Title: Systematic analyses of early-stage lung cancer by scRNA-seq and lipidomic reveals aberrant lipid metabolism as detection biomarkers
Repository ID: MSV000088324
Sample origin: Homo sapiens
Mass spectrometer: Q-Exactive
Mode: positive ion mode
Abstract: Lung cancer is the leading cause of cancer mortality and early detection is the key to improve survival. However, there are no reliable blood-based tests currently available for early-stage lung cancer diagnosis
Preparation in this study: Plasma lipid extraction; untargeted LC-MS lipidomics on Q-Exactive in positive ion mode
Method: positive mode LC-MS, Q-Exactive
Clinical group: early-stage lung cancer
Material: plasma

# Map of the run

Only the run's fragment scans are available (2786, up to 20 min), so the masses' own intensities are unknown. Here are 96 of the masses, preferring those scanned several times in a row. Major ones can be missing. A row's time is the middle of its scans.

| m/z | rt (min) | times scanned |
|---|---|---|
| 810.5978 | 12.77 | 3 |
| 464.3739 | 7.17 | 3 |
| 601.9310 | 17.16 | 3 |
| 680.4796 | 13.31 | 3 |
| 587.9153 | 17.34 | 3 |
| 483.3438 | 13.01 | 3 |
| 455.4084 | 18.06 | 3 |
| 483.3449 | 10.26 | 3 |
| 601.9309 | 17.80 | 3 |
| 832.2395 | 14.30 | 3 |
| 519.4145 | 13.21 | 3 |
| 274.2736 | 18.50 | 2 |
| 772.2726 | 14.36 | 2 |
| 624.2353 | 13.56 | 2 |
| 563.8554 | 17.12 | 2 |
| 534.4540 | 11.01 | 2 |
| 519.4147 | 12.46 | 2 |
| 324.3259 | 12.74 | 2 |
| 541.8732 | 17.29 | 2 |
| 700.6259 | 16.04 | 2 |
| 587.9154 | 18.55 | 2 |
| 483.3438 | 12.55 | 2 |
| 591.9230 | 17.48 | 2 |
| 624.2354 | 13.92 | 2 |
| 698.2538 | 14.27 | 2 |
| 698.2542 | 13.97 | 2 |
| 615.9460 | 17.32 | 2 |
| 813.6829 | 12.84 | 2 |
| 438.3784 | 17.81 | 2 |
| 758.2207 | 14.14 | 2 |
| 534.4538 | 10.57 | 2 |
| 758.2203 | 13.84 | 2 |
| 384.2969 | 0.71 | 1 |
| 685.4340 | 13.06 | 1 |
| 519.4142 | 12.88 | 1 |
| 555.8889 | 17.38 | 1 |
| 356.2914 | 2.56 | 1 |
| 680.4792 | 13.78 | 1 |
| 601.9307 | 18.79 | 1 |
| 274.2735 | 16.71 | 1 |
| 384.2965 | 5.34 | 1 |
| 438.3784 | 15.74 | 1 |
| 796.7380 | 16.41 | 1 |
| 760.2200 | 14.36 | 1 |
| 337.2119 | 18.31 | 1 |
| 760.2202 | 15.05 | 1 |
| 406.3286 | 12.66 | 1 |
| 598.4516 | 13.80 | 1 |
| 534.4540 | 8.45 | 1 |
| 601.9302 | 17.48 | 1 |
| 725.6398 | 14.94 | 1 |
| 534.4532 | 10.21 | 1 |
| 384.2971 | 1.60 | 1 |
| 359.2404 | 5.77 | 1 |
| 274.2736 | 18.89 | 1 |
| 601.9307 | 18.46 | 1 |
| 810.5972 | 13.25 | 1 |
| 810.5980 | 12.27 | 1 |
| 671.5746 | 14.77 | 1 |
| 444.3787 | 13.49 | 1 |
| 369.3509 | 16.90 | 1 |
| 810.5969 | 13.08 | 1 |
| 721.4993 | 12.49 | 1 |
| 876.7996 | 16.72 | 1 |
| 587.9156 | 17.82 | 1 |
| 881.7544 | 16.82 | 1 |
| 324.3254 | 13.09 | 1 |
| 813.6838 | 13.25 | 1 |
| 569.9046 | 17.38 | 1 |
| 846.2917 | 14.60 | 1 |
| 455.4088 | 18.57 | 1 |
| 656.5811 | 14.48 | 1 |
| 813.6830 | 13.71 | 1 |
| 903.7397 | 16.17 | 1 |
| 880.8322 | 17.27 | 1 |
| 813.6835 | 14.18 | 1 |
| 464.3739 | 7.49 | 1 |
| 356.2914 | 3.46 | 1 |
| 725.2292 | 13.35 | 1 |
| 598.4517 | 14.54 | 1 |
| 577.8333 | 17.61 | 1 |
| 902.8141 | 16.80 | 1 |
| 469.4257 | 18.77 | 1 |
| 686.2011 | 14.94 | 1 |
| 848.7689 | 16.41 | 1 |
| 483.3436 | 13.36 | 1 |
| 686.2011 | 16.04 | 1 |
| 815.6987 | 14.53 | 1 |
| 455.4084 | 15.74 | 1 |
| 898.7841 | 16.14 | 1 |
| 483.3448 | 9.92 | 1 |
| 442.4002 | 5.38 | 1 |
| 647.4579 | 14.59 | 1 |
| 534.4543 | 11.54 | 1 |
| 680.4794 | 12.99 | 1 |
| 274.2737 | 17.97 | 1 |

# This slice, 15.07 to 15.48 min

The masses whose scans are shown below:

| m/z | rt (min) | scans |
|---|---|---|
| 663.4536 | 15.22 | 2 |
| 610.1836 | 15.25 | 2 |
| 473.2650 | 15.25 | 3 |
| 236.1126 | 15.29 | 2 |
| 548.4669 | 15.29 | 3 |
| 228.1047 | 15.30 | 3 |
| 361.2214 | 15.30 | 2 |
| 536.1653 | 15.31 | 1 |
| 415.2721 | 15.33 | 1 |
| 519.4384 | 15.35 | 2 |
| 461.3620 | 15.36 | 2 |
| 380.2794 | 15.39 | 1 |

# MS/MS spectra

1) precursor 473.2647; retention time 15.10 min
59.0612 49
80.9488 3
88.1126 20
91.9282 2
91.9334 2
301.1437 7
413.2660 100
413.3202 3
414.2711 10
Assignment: By mass alone: 88.1126 C5H14N+, 59.0612 C2H7N2+. Formula: undetermined. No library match.

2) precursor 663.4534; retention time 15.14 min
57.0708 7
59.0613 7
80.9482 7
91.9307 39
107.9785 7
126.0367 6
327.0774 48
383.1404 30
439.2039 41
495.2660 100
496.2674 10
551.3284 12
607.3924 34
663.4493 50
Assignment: Likely Tris(2,4-di-tert-butylphenyl)phosphate, CC(C)(C)c1ccc(OP(=O)(Oc2ccc(C(C)(C)C)cc2C(C)(C)C)Oc2ccc(C(C)(C)C)cc2C(C)(C)C)c(C(C)(C)C)c1 or a close isomer (C42H63O4P, [M+H]+). Confidence 0.76.
Structure candidates for C42H63O4P [M+H]+, most likely first:
Tris(2,4-di-tert-butylphenyl)phosphate, CC(C)(C)c1ccc(OP(=O)(Oc2ccc(C(C)(C)C)cc2C(C)(C)C)Oc2ccc(C(C)(C)C)cc2C(C)(C)C)c(C(C)(C)C)c1 41%
other 59%
Fragment ions:
57.0708 C4H9+
327.0774 C18H16O4P+
383.1404 C22H24O4P+
439.2039 C26H32O4P+
495.2660 C30H40O4P+
551.3284 C34H48O4P+
607.3924 C38H56O4P+
663.4493 C42H64O4P+ (precursor)

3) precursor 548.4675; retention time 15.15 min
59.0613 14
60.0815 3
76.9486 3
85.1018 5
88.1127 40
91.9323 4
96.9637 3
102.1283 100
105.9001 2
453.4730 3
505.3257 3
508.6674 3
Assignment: By mass alone: 102.1283 C6H16N+, 88.1127 C5H14N+, 59.0613 C2H7N2+. Formula: undetermined. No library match.

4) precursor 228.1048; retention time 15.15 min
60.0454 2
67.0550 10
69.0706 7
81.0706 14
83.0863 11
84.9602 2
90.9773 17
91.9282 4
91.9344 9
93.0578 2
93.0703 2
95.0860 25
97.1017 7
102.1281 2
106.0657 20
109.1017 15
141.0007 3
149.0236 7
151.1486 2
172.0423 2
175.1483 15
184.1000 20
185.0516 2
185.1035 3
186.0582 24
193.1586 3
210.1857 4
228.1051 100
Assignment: Best ion formula, uncertain: C11H18NO2S+. This spectrum alone may not be enough to confirm it. Confidence 0.71.
Fragment ions:
60.0454 C2H6NO+
67.0550 C5H7+
69.0706 C5H9+
81.0706 C6H9+
83.0863 C6H11+
93.0703 C7H9+
95.0860 C7H11+
97.1017 C7H13+
106.0657 C7H8N+
109.1017 C8H13+
141.0007 C6H5O2S+
172.0423 C7H10NO2S+
186.0582 C8H12NO2S+
228.1051 C11H18NO2S+ (precursor)

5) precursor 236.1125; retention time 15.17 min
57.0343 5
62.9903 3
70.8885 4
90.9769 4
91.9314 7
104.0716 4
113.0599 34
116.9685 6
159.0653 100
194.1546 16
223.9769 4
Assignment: Likely triacetin, CC(=O)OCC(COC(C)=O)OC(C)=O or a close isomer (C9H14O6, [M+NH4]+). Confidence 0.82.
Structure candidates for C9H14O6 [M+NH4]+, most likely first:
triacetin, CC(=O)OCC(COC(C)=O)OC(C)=O 41%
1,1-diacetyloxypropan-2-yl acetate, CC(=O)OC(C)C(OC(C)=O)OC(C)=O 4%
other 55%
Fragment ions:
57.0343 C3H5O+
113.0599 C6H9O2+
159.0653 C7H11O4+

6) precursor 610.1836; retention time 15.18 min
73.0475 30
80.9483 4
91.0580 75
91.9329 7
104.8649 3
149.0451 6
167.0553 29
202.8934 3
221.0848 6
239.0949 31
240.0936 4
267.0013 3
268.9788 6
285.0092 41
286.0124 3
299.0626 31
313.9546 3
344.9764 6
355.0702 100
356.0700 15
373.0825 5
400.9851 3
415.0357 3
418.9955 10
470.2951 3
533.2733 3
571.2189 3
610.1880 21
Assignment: Likely siloxane background ion. Confidence 0.95.

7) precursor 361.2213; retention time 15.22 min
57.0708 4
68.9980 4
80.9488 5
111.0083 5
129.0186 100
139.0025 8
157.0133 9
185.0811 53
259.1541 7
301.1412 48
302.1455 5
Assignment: Likely Tributyl citrate, CCCCOC(=O)CC(O)(CC(=O)OCCCC)C(=O)OCCCC (C18H32O7, [M+H]+). Confidence 0.86.
Structure candidates for C18H32O7 [M+H]+, most likely first:
Tributyl citrate, CCCCOC(=O)CC(O)(CC(=O)OCCCC)C(=O)OCCCC 86%
tris(2-methylpropyl) 2-hydroxypropane-1,2,3-tricarboxylate, CC(C)COC(=O)CC(O)(CC(=O)OCC(C)C)C(=O)OCC(C)C 4%
other 10%
Fragment ions:
68.9980 C3HO2+
111.0083 C5H3O3+
129.0186 C5H5O4+
157.0133 C6H5O5+
185.0811 C9H13O4+
259.1541 C13H23O5+

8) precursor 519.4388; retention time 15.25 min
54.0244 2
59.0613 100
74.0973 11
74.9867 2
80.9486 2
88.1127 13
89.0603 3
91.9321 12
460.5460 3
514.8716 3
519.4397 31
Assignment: Ion formula C31H60NaO4+; adduct and structure open. This ion alone may not settle the call. Much of the strong signal is not assigned to this ion.

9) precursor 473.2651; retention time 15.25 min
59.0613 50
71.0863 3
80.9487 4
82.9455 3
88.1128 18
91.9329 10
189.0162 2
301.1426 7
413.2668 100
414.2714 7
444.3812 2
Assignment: By mass alone: 88.1128 C5H14N+, 59.0613 C2H7N2+. Formula: undetermined. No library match.

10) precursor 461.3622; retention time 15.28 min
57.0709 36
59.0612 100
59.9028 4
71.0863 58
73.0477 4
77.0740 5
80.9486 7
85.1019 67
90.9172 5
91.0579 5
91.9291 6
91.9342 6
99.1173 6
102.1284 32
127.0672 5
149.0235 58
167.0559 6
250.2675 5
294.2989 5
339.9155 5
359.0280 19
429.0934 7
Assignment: C29H49O4+; most likely C29H48O4 as [M+H]+. No structure assigned. Confidence 0.89.
Fragment ions:
57.0709 C4H9+
71.0863 C5H11+
85.1019 C6H13+
99.1173 C7H15+
149.0235 C8H5O3+

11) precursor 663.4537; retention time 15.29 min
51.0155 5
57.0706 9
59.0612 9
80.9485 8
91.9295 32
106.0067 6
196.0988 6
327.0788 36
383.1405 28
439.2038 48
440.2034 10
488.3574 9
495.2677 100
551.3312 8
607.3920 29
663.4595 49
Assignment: Likely Tris(2,4-di-tert-butylphenyl)phosphate, CC(C)(C)c1ccc(OP(=O)(Oc2ccc(C(C)(C)C)cc2C(C)(C)C)Oc2ccc(C(C)(C)C)cc2C(C)(C)C)c(C(C)(C)C)c1 or a close isomer (C42H63O4P, [M+H]+). Confidence 0.75.
Structure candidates for C42H63O4P [M+H]+, most likely first:
Tris(2,4-di-tert-butylphenyl)phosphate, CC(C)(C)c1ccc(OP(=O)(Oc2ccc(C(C)(C)C)cc2C(C)(C)C)Oc2ccc(C(C)(C)C)cc2C(C)(C)C)c(C(C)(C)C)c1 41%
other 59%
Fragment ions:
57.0706 C4H9+
383.1405 C22H24O4P+
439.2038 C26H32O4P+
495.2677 C30H40O4P+
551.3312 C34H48O4P+
607.3920 C38H56O4P+
663.4595 C42H64O4P+ (precursor)

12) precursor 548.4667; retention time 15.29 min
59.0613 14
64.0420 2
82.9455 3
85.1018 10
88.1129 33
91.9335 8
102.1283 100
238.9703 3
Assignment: By mass alone: 102.1283 C6H16N+, 88.1129 C5H14N+, 85.1018 C6H13+, 59.0613 C2H7N2+. Formula: undetermined. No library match.

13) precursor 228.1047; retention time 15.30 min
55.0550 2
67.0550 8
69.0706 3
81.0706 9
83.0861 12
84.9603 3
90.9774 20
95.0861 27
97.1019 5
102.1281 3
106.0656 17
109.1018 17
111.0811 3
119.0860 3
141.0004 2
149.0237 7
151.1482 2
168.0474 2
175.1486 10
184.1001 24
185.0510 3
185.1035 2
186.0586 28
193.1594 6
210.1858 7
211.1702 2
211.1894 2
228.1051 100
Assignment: Mass differences fit C3H6 to 186.0586. By mass alone: 119.0860 C9H11+, 109.1018 C8H13+, 106.0656 C7H8N+, 102.1281 C6H16N+, 97.1019 C7H13+, 95.0861 C7H11+, 83.0861 C6H11+, 81.0706 C6H9+, 69.0706 C5H9+, 67.0550 C5H7+, 55.0550 C4H7+. Formula: undetermined. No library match.

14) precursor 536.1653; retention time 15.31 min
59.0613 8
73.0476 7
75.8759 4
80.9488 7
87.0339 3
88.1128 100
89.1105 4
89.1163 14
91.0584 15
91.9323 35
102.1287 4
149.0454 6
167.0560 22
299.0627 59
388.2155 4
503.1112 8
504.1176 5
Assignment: Likely siloxane background ion. Confidence 0.95.

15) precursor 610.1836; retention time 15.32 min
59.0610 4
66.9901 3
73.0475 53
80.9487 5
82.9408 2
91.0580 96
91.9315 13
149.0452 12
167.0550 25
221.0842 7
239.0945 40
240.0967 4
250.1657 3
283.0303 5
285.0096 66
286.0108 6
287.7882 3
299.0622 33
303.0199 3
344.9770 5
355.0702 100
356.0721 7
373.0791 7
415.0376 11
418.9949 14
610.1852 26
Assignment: Likely siloxane background ion. Confidence 0.95.

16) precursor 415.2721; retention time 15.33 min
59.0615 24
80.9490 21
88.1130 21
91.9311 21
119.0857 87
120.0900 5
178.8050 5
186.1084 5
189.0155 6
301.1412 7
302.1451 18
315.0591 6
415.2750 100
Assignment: By mass alone: 88.1130 C5H14N+, 59.0615 C2H7N2+. Formula: undetermined. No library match.

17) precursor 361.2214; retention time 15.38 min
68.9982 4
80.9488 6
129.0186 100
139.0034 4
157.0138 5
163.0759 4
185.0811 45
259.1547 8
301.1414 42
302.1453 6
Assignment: Likely Tributyl citrate, CCCCOC(=O)CC(O)(CC(=O)OCCCC)C(=O)OCCCC (C18H32O7, [M+H]+). Confidence 0.86.
Structure candidates for C18H32O7 [M+H]+, most likely first:
Tributyl citrate, CCCCOC(=O)CC(O)(CC(=O)OCCCC)C(=O)OCCCC 86%
tris(2-methylpropyl) 2-hydroxypropane-1,2,3-tricarboxylate, CC(C)COC(=O)CC(O)(CC(=O)OCC(C)C)C(=O)OCC(C)C 4%
other 10%
Fragment ions:
129.0186 C5H5O4+
157.0138 C6H5O5+
163.0759 C10H11O2+
185.0811 C9H13O4+
259.1547 C13H23O5+

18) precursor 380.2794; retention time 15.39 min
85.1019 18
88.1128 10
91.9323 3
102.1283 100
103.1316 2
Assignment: Tentative formulas, best first: C22H38NO4+ 0.78. The first would be C22H37NO4 as [M+H]+. Assuming C22H38NO4+: fragment formulas: 102.1283 C6H16N+, 88.1128 C5H14N+, 85.1019 C6H13+. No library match.

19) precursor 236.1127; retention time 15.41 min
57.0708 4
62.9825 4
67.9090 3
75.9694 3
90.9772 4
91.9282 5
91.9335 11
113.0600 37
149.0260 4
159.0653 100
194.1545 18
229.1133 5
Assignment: Tentative formulas, best first: C9H18NO6+ 0.26. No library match.

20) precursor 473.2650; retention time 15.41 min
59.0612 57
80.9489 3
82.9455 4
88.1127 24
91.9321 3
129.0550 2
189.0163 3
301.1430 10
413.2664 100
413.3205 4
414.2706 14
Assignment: By mass alone: 88.1127 C5H14N+, 59.0612 C2H7N2+. Formula: undetermined. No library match.

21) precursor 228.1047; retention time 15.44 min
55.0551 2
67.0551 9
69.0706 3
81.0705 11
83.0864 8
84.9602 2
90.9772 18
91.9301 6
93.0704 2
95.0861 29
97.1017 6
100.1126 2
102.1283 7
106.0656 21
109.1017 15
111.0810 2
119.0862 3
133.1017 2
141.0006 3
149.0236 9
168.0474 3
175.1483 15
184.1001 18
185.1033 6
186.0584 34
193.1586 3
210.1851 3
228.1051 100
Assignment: Best ion formula, uncertain: C11H18NO2S+. This spectrum alone may not be enough to confirm it. Confidence 0.69.
Fragment ions:
55.0551 C4H7+
67.0551 C5H7+
69.0706 C5H9+
81.0705 C6H9+
83.0864 C6H11+
93.0704 C7H9+
95.0861 C7H11+
97.1017 C7H13+
100.1126 C6H14N+
106.0656 C7H8N+
109.1017 C8H13+
111.0810 C7H11O+
119.0862 C9H11+
133.1017 C10H13+
141.0006 C6H5O2S+
168.0474 C8H10NOS+
186.0584 C8H12NO2S+
228.1051 C11H18NO2S+ (precursor)

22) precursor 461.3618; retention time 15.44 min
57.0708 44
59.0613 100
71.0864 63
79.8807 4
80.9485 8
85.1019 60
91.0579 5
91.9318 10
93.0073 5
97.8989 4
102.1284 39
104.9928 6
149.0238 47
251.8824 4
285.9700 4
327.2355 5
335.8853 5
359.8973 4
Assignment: C29H49O4+; most likely C29H48O4 as [M+H]+. No structure assigned. A better scan would help confirm this. Confidence 0.84.
Fragment ions:
57.0708 C4H9+
71.0864 C5H11+
85.1019 C6H13+
149.0238 C8H5O3+

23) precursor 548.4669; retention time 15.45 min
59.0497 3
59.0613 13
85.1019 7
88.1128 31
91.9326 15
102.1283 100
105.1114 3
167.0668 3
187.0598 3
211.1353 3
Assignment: By mass alone: 102.1283 C6H16N+, 88.1128 C5H14N+, 85.1019 C6H13+, 59.0613 C2H7N2+. Formula: undetermined. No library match.

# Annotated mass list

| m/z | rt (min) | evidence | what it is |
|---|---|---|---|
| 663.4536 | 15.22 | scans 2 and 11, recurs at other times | likely Tris(2,4-di-tert-butylphenyl)phosphate or an isomer, C42H63O4P [M+H]+, usually a lab contaminant (perhaps background, or a peak's tail) |
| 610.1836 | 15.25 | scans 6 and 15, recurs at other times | probably a siloxane background ion (perhaps background, or a peak's tail) |
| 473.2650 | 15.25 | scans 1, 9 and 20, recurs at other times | no label (perhaps background, or a peak's tail) |
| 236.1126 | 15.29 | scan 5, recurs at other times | likely triacetin or an isomer, C9H14O6 [M+NH4]+ (perhaps background, or a peak's tail) |
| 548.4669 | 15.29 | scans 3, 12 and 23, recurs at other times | no label (perhaps background, or a peak's tail) |
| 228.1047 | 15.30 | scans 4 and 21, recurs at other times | tentatively C11H18NO2S+ (perhaps background, or a peak's tail) |
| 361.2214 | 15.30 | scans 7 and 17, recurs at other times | likely Tributyl citrate, C18H32O7 [M+H]+, usually a lab contaminant (perhaps background, or a peak's tail) |
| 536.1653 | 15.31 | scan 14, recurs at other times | probably a siloxane background ion (perhaps background, or a peak's tail) |
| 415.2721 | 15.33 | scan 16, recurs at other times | no label (perhaps background, or a peak's tail) |
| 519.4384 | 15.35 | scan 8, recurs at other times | probably C31H60NaO4+ (the spectrum may be mixed) (perhaps background, or a peak's tail) |
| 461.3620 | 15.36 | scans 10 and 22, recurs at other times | probably C29H48O4 [M+H]+ (perhaps background, or a peak's tail) |
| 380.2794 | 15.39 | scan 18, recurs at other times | no label (perhaps background, or a peak's tail) |